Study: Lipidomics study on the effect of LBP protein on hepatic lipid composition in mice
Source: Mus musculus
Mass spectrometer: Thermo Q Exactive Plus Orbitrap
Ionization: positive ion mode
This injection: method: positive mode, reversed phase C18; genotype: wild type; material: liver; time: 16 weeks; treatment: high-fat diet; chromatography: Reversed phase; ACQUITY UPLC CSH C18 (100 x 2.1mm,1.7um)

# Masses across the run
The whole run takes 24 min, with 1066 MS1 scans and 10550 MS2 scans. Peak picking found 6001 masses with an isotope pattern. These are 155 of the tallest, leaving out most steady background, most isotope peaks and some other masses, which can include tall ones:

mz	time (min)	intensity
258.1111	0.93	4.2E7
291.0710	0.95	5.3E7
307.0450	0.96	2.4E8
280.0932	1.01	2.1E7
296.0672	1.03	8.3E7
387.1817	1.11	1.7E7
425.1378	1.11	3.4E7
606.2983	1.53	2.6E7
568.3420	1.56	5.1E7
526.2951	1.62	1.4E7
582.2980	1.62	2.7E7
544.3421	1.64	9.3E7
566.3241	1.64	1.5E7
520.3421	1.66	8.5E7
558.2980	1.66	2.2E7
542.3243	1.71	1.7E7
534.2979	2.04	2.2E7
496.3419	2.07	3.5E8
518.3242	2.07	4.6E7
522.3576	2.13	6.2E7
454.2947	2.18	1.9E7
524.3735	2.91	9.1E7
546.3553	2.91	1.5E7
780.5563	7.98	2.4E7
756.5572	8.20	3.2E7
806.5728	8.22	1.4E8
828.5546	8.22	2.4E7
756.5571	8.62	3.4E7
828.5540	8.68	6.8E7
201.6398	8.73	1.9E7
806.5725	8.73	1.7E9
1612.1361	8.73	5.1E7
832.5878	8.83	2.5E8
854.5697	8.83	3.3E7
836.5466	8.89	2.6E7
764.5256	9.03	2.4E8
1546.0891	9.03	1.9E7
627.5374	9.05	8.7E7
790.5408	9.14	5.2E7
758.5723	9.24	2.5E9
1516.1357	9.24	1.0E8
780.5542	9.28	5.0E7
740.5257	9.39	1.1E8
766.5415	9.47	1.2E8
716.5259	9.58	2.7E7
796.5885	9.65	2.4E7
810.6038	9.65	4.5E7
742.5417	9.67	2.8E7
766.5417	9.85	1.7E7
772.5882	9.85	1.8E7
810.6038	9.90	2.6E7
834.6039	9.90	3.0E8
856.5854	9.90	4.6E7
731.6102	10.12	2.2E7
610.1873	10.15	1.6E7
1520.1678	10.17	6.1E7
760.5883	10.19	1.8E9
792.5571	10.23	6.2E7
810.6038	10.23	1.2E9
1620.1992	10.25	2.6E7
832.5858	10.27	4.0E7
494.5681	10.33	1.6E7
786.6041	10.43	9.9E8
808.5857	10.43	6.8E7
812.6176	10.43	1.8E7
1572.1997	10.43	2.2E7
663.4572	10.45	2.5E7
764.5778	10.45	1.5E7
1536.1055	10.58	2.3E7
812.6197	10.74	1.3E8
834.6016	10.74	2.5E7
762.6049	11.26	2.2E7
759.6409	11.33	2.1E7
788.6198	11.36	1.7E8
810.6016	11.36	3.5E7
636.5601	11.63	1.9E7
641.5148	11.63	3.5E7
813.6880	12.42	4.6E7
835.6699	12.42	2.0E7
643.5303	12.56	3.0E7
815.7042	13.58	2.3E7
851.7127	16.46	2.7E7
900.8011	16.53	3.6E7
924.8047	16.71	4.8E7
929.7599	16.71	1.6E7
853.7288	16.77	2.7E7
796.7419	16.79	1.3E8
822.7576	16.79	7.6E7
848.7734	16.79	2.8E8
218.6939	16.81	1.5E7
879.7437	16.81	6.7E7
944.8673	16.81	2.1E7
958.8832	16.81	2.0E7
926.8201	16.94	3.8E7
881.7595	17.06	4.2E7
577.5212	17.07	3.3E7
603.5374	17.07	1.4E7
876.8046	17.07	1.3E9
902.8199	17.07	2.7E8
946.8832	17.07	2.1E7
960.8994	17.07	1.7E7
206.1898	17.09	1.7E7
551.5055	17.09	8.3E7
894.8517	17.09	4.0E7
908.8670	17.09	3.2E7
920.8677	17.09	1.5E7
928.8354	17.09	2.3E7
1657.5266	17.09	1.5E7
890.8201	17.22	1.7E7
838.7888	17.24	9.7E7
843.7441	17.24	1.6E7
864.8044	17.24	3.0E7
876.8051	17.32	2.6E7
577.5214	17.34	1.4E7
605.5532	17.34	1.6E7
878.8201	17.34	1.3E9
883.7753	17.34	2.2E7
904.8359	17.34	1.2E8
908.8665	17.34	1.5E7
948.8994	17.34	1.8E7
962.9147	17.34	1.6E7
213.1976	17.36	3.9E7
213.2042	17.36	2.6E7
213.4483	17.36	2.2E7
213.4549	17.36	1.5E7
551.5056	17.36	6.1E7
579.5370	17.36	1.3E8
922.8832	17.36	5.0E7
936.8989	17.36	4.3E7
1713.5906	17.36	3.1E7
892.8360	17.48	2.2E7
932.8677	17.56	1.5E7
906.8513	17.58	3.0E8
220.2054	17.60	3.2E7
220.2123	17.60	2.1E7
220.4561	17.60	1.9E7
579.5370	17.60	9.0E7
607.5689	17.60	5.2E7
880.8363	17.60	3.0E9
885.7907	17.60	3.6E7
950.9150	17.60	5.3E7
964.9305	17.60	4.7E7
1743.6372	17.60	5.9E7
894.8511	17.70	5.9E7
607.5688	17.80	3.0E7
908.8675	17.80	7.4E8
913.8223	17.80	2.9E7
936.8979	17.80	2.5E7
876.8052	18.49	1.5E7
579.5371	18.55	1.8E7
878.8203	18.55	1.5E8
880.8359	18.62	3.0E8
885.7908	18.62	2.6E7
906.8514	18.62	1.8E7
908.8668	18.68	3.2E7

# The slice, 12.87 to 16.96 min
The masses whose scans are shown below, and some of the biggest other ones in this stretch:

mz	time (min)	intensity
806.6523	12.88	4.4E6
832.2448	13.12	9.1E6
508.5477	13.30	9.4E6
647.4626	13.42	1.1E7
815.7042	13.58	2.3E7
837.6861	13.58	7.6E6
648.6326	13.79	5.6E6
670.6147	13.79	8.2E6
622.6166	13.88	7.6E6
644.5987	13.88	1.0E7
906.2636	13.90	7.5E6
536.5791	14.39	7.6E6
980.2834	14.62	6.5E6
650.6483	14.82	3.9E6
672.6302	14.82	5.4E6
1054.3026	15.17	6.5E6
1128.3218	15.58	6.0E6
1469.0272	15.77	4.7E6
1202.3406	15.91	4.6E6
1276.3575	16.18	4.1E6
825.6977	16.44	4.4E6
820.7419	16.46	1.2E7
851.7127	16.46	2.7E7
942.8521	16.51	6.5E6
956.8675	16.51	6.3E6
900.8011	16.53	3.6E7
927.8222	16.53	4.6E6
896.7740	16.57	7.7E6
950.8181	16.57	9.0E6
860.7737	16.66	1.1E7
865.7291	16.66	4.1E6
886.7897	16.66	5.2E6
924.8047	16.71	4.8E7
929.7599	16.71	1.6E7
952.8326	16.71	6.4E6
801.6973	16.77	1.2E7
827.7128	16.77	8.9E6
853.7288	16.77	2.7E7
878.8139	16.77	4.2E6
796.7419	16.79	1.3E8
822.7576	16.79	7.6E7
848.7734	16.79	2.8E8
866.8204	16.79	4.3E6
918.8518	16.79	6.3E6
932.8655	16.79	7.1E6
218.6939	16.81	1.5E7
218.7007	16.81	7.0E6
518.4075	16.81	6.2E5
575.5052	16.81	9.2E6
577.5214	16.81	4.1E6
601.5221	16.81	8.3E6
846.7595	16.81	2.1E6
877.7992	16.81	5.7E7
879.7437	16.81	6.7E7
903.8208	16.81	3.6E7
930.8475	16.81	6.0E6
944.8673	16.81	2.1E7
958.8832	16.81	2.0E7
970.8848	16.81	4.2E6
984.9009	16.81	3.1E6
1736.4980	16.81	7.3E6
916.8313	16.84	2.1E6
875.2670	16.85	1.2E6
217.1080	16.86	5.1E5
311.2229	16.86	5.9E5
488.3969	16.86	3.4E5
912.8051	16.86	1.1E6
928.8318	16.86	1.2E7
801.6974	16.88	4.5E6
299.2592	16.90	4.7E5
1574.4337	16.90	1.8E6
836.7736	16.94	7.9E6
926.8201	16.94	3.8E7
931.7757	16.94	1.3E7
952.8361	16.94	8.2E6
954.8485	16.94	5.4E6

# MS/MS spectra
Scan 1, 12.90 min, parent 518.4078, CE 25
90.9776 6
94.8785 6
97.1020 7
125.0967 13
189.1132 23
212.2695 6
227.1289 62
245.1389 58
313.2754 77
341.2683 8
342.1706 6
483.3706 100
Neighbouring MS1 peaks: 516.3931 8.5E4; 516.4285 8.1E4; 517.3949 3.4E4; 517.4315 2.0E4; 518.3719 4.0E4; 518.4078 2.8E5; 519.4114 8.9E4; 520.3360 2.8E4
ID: Best ion formula, uncertain: C28H56NO7+.
Peak assignments: 483.3706 = C28H51O6+; 313.2754 = C19H37O3+; 227.1289 = C12H19O4+; 189.1132 = C9H17O4+; 125.0967 = C8H13O+; 97.1020 = C7H13+

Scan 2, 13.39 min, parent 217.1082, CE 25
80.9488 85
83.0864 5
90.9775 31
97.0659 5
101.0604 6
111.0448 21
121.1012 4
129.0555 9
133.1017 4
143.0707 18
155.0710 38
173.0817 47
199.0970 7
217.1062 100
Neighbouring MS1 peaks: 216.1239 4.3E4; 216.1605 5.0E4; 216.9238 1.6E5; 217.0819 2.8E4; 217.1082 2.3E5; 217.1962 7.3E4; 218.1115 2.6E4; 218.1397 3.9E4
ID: Fragments with one fitting formula: 129.0555 C6H9O3+, 111.0448 C6H7O2+, 101.0604 C5H9O2+, 97.0659 C6H9O+, 83.0864 C6H11+. No confident formula. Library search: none. The spectrum may be mixed.

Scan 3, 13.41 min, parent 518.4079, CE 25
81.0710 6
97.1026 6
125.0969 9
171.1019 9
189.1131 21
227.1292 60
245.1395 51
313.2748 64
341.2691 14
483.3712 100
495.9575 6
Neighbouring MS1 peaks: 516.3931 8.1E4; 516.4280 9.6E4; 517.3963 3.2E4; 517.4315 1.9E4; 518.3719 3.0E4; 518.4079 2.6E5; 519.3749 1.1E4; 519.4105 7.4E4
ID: Best ion formula, uncertain: C28H56NO7+.
Peak assignments: 483.3712 = C28H51O6+; 245.1395 = C12H21O5+; 227.1292 = C12H19O4+; 189.1131 = C9H17O4+; 125.0969 = C8H13O+; 97.1026 = C7H13+; 81.0710 = C6H9+

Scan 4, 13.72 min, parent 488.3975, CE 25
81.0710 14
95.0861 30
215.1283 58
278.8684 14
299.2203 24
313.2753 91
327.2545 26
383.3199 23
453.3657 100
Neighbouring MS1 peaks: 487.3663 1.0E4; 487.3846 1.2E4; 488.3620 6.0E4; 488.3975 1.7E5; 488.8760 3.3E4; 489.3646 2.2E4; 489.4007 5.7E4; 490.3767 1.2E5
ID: The ion is C27H54NO6+.

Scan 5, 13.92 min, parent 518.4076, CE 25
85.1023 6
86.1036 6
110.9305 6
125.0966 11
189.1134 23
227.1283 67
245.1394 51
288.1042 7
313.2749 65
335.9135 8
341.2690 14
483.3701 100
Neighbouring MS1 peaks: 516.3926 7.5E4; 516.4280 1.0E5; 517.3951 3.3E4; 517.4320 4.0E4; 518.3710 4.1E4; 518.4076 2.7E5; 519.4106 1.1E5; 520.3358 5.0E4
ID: Best ion formula, uncertain: C28H56NO7+.
Peak assignments: 483.3701 = C28H51O6+; 245.1394 = C12H21O5+; 189.1134 = C9H17O4+; 125.0966 = C8H13O+; 85.1023 = C6H13+

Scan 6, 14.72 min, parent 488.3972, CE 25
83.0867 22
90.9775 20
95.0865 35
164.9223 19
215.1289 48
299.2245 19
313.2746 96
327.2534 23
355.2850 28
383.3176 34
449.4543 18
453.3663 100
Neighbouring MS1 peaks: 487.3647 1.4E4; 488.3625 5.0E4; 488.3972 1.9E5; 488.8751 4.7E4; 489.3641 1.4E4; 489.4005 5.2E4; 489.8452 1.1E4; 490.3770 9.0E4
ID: The ion is C27H54NO6+. This scan alone may not settle the call.

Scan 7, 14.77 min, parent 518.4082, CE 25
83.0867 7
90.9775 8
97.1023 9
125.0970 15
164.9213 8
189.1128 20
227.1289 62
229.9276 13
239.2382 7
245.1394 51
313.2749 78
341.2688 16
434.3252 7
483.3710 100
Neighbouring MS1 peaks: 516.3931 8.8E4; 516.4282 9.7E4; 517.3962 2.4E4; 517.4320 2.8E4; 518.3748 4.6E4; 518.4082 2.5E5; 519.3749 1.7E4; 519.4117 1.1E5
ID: Best ion formula, uncertain: C28H56NO7+.
Peak assignments: 483.3710 = C28H51O6+; 245.1394 = C12H21O5+; 239.2382 = C16H31O+; 227.1289 = C12H19O4+; 189.1128 = C9H17O4+; 125.0970 = C8H13O+; 97.1023 = C7H13+; 83.0867 = C6H11+

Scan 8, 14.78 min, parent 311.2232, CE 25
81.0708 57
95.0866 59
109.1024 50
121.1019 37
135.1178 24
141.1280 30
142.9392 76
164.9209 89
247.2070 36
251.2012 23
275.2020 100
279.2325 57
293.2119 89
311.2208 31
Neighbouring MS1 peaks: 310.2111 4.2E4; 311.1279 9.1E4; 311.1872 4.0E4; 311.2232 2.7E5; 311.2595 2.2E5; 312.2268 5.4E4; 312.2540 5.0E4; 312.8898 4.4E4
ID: The ion is C18H31O4+.
Peak assignments: 311.2208 = C18H31O4+ precursor; 275.2020 = C18H27O2+; 247.2070 = C17H27O+; 141.1280 = C9H17O+; 135.1178 = C10H15+; 121.1019 = C9H13+; 109.1024 = C8H13+; 95.0866 = C7H11+; 81.0708 = C6H9+

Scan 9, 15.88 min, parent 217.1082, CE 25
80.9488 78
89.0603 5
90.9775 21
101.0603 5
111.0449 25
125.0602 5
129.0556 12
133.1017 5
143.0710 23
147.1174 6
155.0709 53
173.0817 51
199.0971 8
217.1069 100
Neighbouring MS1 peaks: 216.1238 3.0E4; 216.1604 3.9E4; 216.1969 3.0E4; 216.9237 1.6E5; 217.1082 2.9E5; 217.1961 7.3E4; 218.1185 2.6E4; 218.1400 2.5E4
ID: Fragments with one fitting formula: 147.1174 C11H15+, 129.0556 C6H9O3+, 111.0449 C6H7O2+, 101.0603 C5H9O2+, 89.0603 C4H9O2+. No confident formula. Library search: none. The spectrum may be mixed.

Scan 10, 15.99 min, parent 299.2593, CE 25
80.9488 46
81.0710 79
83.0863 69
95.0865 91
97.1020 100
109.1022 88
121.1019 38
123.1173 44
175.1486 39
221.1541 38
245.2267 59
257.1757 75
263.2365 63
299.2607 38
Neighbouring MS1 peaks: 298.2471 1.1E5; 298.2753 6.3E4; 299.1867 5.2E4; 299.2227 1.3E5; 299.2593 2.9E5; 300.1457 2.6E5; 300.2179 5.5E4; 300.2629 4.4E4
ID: Ion C18H35O3+, likely [M+H]+ of C18H34O3; structure open.
Peak assignments: 299.2607 = C18H35O3+ precursor; 123.1173 = C9H15+; 121.1019 = C9H13+; 109.1022 = C8H13+; 97.1020 = C7H13+; 95.0865 = C7H11+; 83.0863 = C6H11+; 81.0710 = C6H9+
Chance of each structure for C18H34O3 [M+H]+: FA 18:1+1O, CCCCCCCCC1OC1CCCCCCCC(=O)O: 0.11; 10-Oxooctadecanoic acid, CCCCCCCCC(=O)CCCCCCCCC(=O)O: 0.05; 12-Oxooctadecanoic acid, CCCCCCC(=O)CCCCCCCCCCC(=O)O: 0.04; something else: 0.80

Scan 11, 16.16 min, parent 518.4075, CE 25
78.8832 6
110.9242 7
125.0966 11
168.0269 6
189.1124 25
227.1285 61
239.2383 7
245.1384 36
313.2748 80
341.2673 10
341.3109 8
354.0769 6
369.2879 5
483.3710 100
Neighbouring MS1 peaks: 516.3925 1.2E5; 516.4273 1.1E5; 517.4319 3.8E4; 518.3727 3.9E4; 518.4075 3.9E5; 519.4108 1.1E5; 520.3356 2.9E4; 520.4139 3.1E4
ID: Best ion formula, uncertain: C28H56NO7+.

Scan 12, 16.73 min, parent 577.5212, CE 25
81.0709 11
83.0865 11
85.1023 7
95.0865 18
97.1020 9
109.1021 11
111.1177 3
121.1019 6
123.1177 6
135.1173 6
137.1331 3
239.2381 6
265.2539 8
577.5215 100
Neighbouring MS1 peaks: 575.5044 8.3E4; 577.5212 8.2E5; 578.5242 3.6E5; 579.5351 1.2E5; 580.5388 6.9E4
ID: The ion is C37H69O4+. Likely class: Glycerolipids.
Peak assignments: 577.5215 = C37H69O4+ precursor; 265.2539 = C18H33O+; 239.2381 = C16H31O+; 137.1331 = C10H17+; 135.1173 = C10H15+; 123.1177 = C9H15+; 121.1019 = C9H13+; 111.1177 = C8H15+; 109.1021 = C8H13+; 97.1020 = C7H13+; 95.0865 = C7H11+; 85.1023 = C6H13+; 83.0865 = C6H11+; 81.0709 = C6H9+

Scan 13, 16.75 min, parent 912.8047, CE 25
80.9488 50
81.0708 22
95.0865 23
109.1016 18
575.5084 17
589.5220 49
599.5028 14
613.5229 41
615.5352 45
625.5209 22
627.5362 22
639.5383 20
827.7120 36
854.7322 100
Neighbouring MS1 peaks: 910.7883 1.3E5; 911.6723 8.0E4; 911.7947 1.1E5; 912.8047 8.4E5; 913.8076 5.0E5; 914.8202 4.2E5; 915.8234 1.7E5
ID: The ion is C58H106NO6+.
Peak assignments: 854.7322 = C54H96NO6+; 639.5383 = C42H71O4+; 613.5229 = C40H69O4+; 589.5220 = C38H69O4+; 575.5084 = C37H67O4+; 109.1016 = C8H13+; 95.0865 = C7H11+; 81.0708 = C6H9+

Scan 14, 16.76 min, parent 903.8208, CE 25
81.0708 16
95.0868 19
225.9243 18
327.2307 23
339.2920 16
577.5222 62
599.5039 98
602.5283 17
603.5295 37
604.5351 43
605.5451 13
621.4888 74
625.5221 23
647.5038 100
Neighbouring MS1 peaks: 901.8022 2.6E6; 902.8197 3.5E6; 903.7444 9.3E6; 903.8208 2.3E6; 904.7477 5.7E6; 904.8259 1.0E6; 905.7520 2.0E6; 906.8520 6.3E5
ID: Best ion formula, uncertain: C56H107N2O6+. Another ion of the same compound would help confirm this. The spectrum may be mixed.
Peak assignments: 625.5221 = C36H69N2O6+; 621.4888 = C36H65N2O6+; 605.5451 = C38H71NO4+•; 604.5351 = C38H70NO4+; 599.5039 = C34H67N2O6+; 577.5222 = C37H69O4+; 339.2920 = C21H39O3+; 327.2307 = C17H31N2O4+; 95.0868 = C7H11+; 81.0708 = C6H9+

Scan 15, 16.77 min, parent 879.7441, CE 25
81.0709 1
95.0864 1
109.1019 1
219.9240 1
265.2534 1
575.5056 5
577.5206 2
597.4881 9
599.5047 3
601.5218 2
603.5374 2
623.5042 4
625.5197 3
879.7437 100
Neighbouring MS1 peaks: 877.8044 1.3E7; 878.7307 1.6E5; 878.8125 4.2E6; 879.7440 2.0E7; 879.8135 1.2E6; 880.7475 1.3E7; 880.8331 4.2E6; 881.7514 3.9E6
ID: Ion C55H100NaO6+, likely [M+Na]+ of C55H100O6; structure open.
Peak assignments: 879.7437 = C55H100NaO6+ precursor; 625.5197 = C39H70NaO4+; 623.5042 = C39H68NaO4+; 599.5047 = C37H68NaO4+; 597.4881 = C37H66NaO4+; 577.5206 = C35H70NaO4+; 575.5056 = C35H68NaO4+; 265.2534 = C16H34NaO+; 109.1019 = C8H13+; 95.0864 = C7H11+; 81.0709 = C6H9+

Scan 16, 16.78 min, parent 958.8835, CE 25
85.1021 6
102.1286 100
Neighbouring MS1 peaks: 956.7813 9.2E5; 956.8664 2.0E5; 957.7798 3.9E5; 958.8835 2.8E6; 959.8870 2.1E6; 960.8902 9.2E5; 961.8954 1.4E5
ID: Best ion formula, uncertain: C61H116NO6+.
Peak assignments: 85.1021 = C6H13+

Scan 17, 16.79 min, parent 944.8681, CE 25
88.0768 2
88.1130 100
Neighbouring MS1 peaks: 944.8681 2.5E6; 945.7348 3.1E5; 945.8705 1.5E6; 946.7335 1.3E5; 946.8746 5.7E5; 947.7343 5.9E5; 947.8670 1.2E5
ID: Best ion formula, uncertain: C60H114NO6+.

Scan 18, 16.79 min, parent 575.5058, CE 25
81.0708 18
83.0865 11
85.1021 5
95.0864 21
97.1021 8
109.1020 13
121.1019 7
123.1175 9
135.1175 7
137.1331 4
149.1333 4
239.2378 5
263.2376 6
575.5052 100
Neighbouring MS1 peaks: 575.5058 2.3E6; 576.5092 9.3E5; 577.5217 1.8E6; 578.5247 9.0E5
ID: Elutes with scan 15, whose fragments include this mass, so it may be a piece formed before the scan. Going by this scan only: Ion C37H67O4+, likely [M+H-H2O]+ of C37H68O5; structure open.
Peak assignments: 575.5052 = C37H67O4+ precursor; 149.1333 = C11H17+; 137.1331 = C10H17+; 135.1175 = C10H15+; 123.1175 = C9H15+; 121.1019 = C9H13+; 109.1020 = C8H13+; 97.1021 = C7H13+; 95.0864 = C7H11+; 85.1021 = C6H13+; 83.0865 = C6H11+; 81.0708 = C6H9+

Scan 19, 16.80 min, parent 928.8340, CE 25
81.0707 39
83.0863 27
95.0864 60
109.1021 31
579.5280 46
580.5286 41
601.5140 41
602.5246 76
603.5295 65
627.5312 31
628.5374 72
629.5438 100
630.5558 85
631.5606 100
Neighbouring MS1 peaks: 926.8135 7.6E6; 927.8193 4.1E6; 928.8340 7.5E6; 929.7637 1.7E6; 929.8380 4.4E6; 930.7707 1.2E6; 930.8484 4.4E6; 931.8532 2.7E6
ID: The ion is C59H110NO6+.
Peak assignments: 631.5606 = C40H73NO4+•; 629.5438 = C40H71NO4+•; 628.5374 = C40H70NO4+; 603.5295 = C38H69NO4+•; 109.1021 = C8H13+; 95.0864 = C7H11+; 83.0863 = C6H11+; 81.0707 = C6H9+

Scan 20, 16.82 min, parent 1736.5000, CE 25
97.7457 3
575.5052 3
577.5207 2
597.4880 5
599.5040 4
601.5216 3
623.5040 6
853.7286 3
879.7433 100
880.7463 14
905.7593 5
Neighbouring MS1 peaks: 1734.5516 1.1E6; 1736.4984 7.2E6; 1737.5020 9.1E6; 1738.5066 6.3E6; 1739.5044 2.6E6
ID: Comes out with scan 15, and the two masses fit one molecule, C55H100O6, as [M+Na]+ there and [2M+Na]+ here. The ion is then C110H200NaO12+.

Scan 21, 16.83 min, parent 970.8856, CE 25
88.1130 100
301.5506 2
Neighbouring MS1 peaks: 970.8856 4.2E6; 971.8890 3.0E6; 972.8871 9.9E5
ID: Best ion formula, uncertain: C62H116NO6+. This scan alone may not settle the call.

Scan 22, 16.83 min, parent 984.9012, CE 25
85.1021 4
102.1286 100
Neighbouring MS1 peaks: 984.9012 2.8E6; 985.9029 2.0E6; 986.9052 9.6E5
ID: Best ion formula, uncertain: C63H118NO6+.

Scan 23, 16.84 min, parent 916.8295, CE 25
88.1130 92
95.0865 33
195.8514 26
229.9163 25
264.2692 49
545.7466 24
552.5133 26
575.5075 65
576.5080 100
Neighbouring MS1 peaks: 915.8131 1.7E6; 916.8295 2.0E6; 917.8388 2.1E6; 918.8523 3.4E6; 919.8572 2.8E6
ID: Best ion formula, uncertain: C58H108NO6+. What was isolated is the M+2 isotope of that ion.

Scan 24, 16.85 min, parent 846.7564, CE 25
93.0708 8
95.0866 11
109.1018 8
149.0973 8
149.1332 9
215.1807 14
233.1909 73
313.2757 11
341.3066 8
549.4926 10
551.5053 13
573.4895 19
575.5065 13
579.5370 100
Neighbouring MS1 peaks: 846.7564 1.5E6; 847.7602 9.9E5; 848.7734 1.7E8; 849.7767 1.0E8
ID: Best ion formula, uncertain: C53H100NO6+.
Peak assignments: 579.5370 = C37H71O4+; 575.5065 = C37H67O4+; 549.4926 = C35H65O4+; 341.3066 = C21H41O3+; 313.2757 = C19H37O3+; 233.1909 = C16H25O+; 215.1807 = C16H23+; 149.1332 = C11H17+; 149.0973 = C10H13O+; 109.1018 = C8H13+; 95.0866 = C7H11+; 93.0708 = C7H9+

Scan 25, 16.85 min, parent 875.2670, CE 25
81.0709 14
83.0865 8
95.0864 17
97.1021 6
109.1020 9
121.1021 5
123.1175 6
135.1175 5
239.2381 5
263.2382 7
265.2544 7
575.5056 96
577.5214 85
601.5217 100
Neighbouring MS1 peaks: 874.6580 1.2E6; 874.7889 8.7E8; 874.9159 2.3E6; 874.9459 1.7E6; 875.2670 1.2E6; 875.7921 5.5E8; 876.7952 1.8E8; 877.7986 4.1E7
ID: Fragments with one fitting formula: 123.1175 C9H15+, 109.1020 C8H13+, 97.1021 C7H13+, 95.0864 C7H11+, 83.0865 C6H11+, 81.0709 C6H9+. No confident formula. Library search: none. The spectrum may be mixed.

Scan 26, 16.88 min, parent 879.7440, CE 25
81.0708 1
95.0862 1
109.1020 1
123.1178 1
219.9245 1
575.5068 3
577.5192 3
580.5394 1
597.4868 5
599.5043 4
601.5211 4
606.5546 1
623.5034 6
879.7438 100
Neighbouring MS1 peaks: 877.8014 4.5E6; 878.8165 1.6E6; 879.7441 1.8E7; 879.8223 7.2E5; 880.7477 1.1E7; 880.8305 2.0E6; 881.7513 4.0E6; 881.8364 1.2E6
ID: The ion is C55H100NaO6+.
Peak assignments: 879.7438 = C55H100NaO6+ precursor; 601.5211 = C37H70NaO4+; 599.5043 = C37H68NaO4+; 577.5192 = C35H70NaO4+; 123.1178 = C9H15+; 109.1020 = C8H13+; 95.0862 = C7H11+; 81.0708 = C6H9+

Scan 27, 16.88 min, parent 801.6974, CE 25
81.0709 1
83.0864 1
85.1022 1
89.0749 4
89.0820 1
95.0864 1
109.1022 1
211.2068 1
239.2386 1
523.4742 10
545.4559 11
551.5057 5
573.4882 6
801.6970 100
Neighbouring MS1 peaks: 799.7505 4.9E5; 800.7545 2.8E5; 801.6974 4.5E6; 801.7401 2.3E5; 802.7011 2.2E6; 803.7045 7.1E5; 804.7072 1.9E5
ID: The ion is C49H94NaO6+. Likely class: Glycerolipids.
Peak assignments: 801.6970 = C49H94NaO6+ precursor; 573.4882 = C35H66NaO4+; 239.2386 = C16H31O+; 211.2068 = C14H27O+; 109.1022 = C8H13+; 95.0864 = C7H11+; 85.1022 = C6H13+; 83.0864 = C6H11+; 81.0709 = C6H9+

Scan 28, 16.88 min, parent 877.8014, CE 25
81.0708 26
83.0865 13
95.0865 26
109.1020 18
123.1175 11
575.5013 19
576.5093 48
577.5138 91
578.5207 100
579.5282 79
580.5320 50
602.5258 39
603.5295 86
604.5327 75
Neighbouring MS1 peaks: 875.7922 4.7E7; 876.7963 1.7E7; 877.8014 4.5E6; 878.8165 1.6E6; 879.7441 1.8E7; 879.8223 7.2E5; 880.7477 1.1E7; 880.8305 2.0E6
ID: Best ion formula, uncertain: C54H105N2O6+. Another ion of the same compound would help confirm this.
Peak assignments: 604.5327 = C38H70NO4+; 603.5295 = C38H69NO4+•; 578.5207 = C36H68NO4+; 123.1175 = C9H15+; 109.1020 = C8H13+; 95.0865 = C7H11+; 83.0865 = C6H11+; 81.0708 = C6H9+

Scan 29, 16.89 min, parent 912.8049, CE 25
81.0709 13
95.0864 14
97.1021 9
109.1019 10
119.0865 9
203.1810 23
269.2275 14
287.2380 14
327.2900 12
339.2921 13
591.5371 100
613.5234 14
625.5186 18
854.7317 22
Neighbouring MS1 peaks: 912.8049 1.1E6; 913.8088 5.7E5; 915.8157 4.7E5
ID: The ion is C58H106NO6+.
Peak assignments: 854.7317 = C54H96NO6+; 613.5234 = C40H69O4+; 591.5371 = C38H71O4+; 339.2921 = C21H39O3+; 269.2275 = C20H29+; 203.1810 = C15H23+; 119.0865 = C9H11+; 109.1019 = C8H13+; 97.1021 = C7H13+; 95.0864 = C7H11+; 81.0709 = C6H9+

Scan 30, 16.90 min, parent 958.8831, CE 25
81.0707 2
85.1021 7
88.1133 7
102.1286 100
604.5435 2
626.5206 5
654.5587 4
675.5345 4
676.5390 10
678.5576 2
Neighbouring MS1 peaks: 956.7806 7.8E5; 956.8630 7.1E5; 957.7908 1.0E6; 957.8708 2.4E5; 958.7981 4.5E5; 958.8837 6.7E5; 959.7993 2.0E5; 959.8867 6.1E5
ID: Best ion formula, uncertain: C61H116NO6+.
Peak assignments: 85.1021 = C6H13+

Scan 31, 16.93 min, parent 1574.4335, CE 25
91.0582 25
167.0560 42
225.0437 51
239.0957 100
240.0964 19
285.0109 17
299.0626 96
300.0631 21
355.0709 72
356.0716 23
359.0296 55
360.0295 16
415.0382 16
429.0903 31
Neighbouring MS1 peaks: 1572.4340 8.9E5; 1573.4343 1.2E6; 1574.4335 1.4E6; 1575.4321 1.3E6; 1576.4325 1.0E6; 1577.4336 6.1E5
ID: Reads as siloxane background ion.

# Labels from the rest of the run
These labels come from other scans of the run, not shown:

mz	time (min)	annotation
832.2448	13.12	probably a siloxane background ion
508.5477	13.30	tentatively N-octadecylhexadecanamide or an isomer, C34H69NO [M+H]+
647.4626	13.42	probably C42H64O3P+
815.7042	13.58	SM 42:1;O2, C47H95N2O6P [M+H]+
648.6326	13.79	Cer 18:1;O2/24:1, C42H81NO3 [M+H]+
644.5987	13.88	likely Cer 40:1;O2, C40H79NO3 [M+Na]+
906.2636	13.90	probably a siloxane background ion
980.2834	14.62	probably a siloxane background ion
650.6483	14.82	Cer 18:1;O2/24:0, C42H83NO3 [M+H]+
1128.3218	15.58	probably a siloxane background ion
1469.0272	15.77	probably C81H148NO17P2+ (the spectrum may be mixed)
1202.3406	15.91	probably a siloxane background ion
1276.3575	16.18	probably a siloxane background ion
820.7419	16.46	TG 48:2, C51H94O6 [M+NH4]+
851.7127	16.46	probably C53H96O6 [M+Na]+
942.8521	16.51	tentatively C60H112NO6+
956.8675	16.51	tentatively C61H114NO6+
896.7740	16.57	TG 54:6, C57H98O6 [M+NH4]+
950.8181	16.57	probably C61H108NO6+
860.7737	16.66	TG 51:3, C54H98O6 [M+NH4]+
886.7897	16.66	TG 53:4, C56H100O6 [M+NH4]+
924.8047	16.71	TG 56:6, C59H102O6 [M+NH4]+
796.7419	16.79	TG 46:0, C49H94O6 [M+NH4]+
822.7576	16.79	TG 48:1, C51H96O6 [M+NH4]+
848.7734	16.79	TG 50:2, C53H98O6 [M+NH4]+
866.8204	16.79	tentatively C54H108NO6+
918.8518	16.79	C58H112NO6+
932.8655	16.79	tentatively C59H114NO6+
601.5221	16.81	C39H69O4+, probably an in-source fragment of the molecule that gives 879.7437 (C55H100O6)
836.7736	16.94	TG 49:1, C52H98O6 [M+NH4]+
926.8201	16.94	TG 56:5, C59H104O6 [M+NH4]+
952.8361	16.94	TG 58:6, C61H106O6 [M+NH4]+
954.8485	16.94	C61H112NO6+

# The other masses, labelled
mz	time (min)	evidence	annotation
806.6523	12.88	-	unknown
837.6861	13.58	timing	probably [M+Na]+ of the molecule that gives 815.7042 (SM 42:1;O2)
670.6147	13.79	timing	probably [M+Na]+ of the molecule that gives 648.6326 (Cer 18:1;O2/24:1)
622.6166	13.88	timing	probably [M+H]+ of the molecule that gives 644.5987 (likely Cer 40:1;O2)
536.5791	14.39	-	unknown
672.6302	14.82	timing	probably [M+Na]+ of the molecule that gives 650.6483 (Cer 18:1;O2/24:0)
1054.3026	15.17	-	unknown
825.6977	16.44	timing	probably [M+Na]+ of the molecule that gives 820.7419 (TG 48:2)
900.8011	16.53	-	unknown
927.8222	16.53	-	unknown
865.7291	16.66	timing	probably [M+Na]+ of the molecule that gives 860.7737 (TG 51:3)
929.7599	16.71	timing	probably [M+Na]+ of the molecule that gives 924.8047 (TG 56:6)
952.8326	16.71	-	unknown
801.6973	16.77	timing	probably [M+Na]+ of the molecule that gives 796.7419 (TG 46:0)
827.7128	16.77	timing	probably [M+Na]+ of the molecule that gives 822.7576 (TG 48:1)
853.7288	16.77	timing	probably [M+Na]+ of the molecule that gives 848.7734 (TG 50:2)
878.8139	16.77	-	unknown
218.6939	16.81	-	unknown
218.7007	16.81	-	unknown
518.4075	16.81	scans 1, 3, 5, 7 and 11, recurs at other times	tentatively C28H56NO7+ (perhaps background, or a peak's tail)
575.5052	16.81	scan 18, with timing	C37H67O4+, probably an in-source fragment of the molecule that gives 879.7437 (C55H100O6)
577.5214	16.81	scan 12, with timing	C37H69O4+, probably an in-source fragment of the molecule that gives 879.7437 (C55H100O6)
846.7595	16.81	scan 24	tentatively C53H100NO6+
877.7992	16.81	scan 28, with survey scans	probably an isotope peak of 874.7889, and not the ion that its scan alone suggests
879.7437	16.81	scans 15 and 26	probably C55H100O6 [M+Na]+
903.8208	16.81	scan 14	tentatively C56H107N2O6+ (the spectrum may be mixed)
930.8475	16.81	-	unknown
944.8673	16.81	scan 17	tentatively C60H114NO6+
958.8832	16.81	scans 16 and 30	tentatively C61H116NO6+
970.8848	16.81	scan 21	tentatively C62H116NO6+
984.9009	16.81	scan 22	tentatively C63H118NO6+
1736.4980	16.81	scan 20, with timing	probably [2M+Na]+ of the molecule that gives 879.7437 (C55H100O6)
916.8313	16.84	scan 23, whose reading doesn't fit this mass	unknown
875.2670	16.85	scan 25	unknown
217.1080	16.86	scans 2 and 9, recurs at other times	unknown (perhaps background, or a peak's tail)
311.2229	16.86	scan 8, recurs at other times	C18H31O4+ (perhaps background, or a peak's tail)
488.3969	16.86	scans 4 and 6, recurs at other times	probably C27H54NO6+ (perhaps background, or a peak's tail)
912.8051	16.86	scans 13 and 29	C58H106NO6+
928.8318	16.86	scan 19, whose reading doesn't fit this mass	unknown
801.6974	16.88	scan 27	C49H94NaO6+
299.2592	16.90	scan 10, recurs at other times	probably C18H34O3 [M+H]+ (perhaps background, or a peak's tail)
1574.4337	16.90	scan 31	probably a siloxane background ion
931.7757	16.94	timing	probably [M+Na]+ of the molecule that gives 926.8201 (TG 56:5)

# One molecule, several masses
- At 13.58 min, 2 masses probably come from one molecule, SM 42:1;O2 (C47H95N2O6P): 815.7042 [M+H]+ and 837.6861 [M+Na]+.
- At 13.79 min, 2 masses probably come from one molecule, Cer 18:1;O2/24:1 (C42H81NO3): 648.6326 [M+H]+ and 670.6147 [M+Na]+.
- At 13.88 min, 2 masses probably come from one molecule, likely Cer 40:1;O2 (C40H79NO3): 644.5987 [M+Na]+ and 622.6166 [M+H]+.
- At 14.82 min, 2 masses probably come from one molecule, Cer 18:1;O2/24:0 (C42H83NO3): 650.6483 [M+H]+ and 672.6302 [M+Na]+.
- At 16.46 min, 2 masses probably come from one molecule, TG 48:2 (C51H94O6): 820.7419 [M+NH4]+ and 825.6977 [M+Na]+.
- At 16.66 min, 2 masses probably come from one molecule, TG 51:3 (C54H98O6): 860.7737 [M+NH4]+ and 865.7291 [M+Na]+.
- At 16.71 min, 2 masses probably come from one molecule, TG 56:6 (C59H102O6): 924.8047 [M+NH4]+ and 929.7599 [M+Na]+.
- At 16.79 min, 2 masses probably come from one molecule, TG 50:2 (C53H98O6): 848.7734 [M+NH4]+ and 853.7288 [M+Na]+.
- At 16.79 min, 2 masses probably come from one molecule, TG 46:0 (C49H94O6): 796.7419 [M+NH4]+ and 801.6973 [M+Na]+.
- At 16.79 min, 2 masses probably come from one molecule, TG 48:1 (C51H96O6): 822.7576 [M+NH4]+ and 827.7128 [M+Na]+.
- At 16.81 min, 5 masses probably come from one molecule, C55H100O6: 879.7437 [M+Na]+, 1736.4980 [2M+Na]+, 575.5052 fragment, 577.5214 fragment and 601.5221 fragment.
- At 16.94 min, 2 masses probably come from one molecule, TG 56:5 (C59H104O6): 926.8201 [M+NH4]+ and 931.7757 [M+Na]+.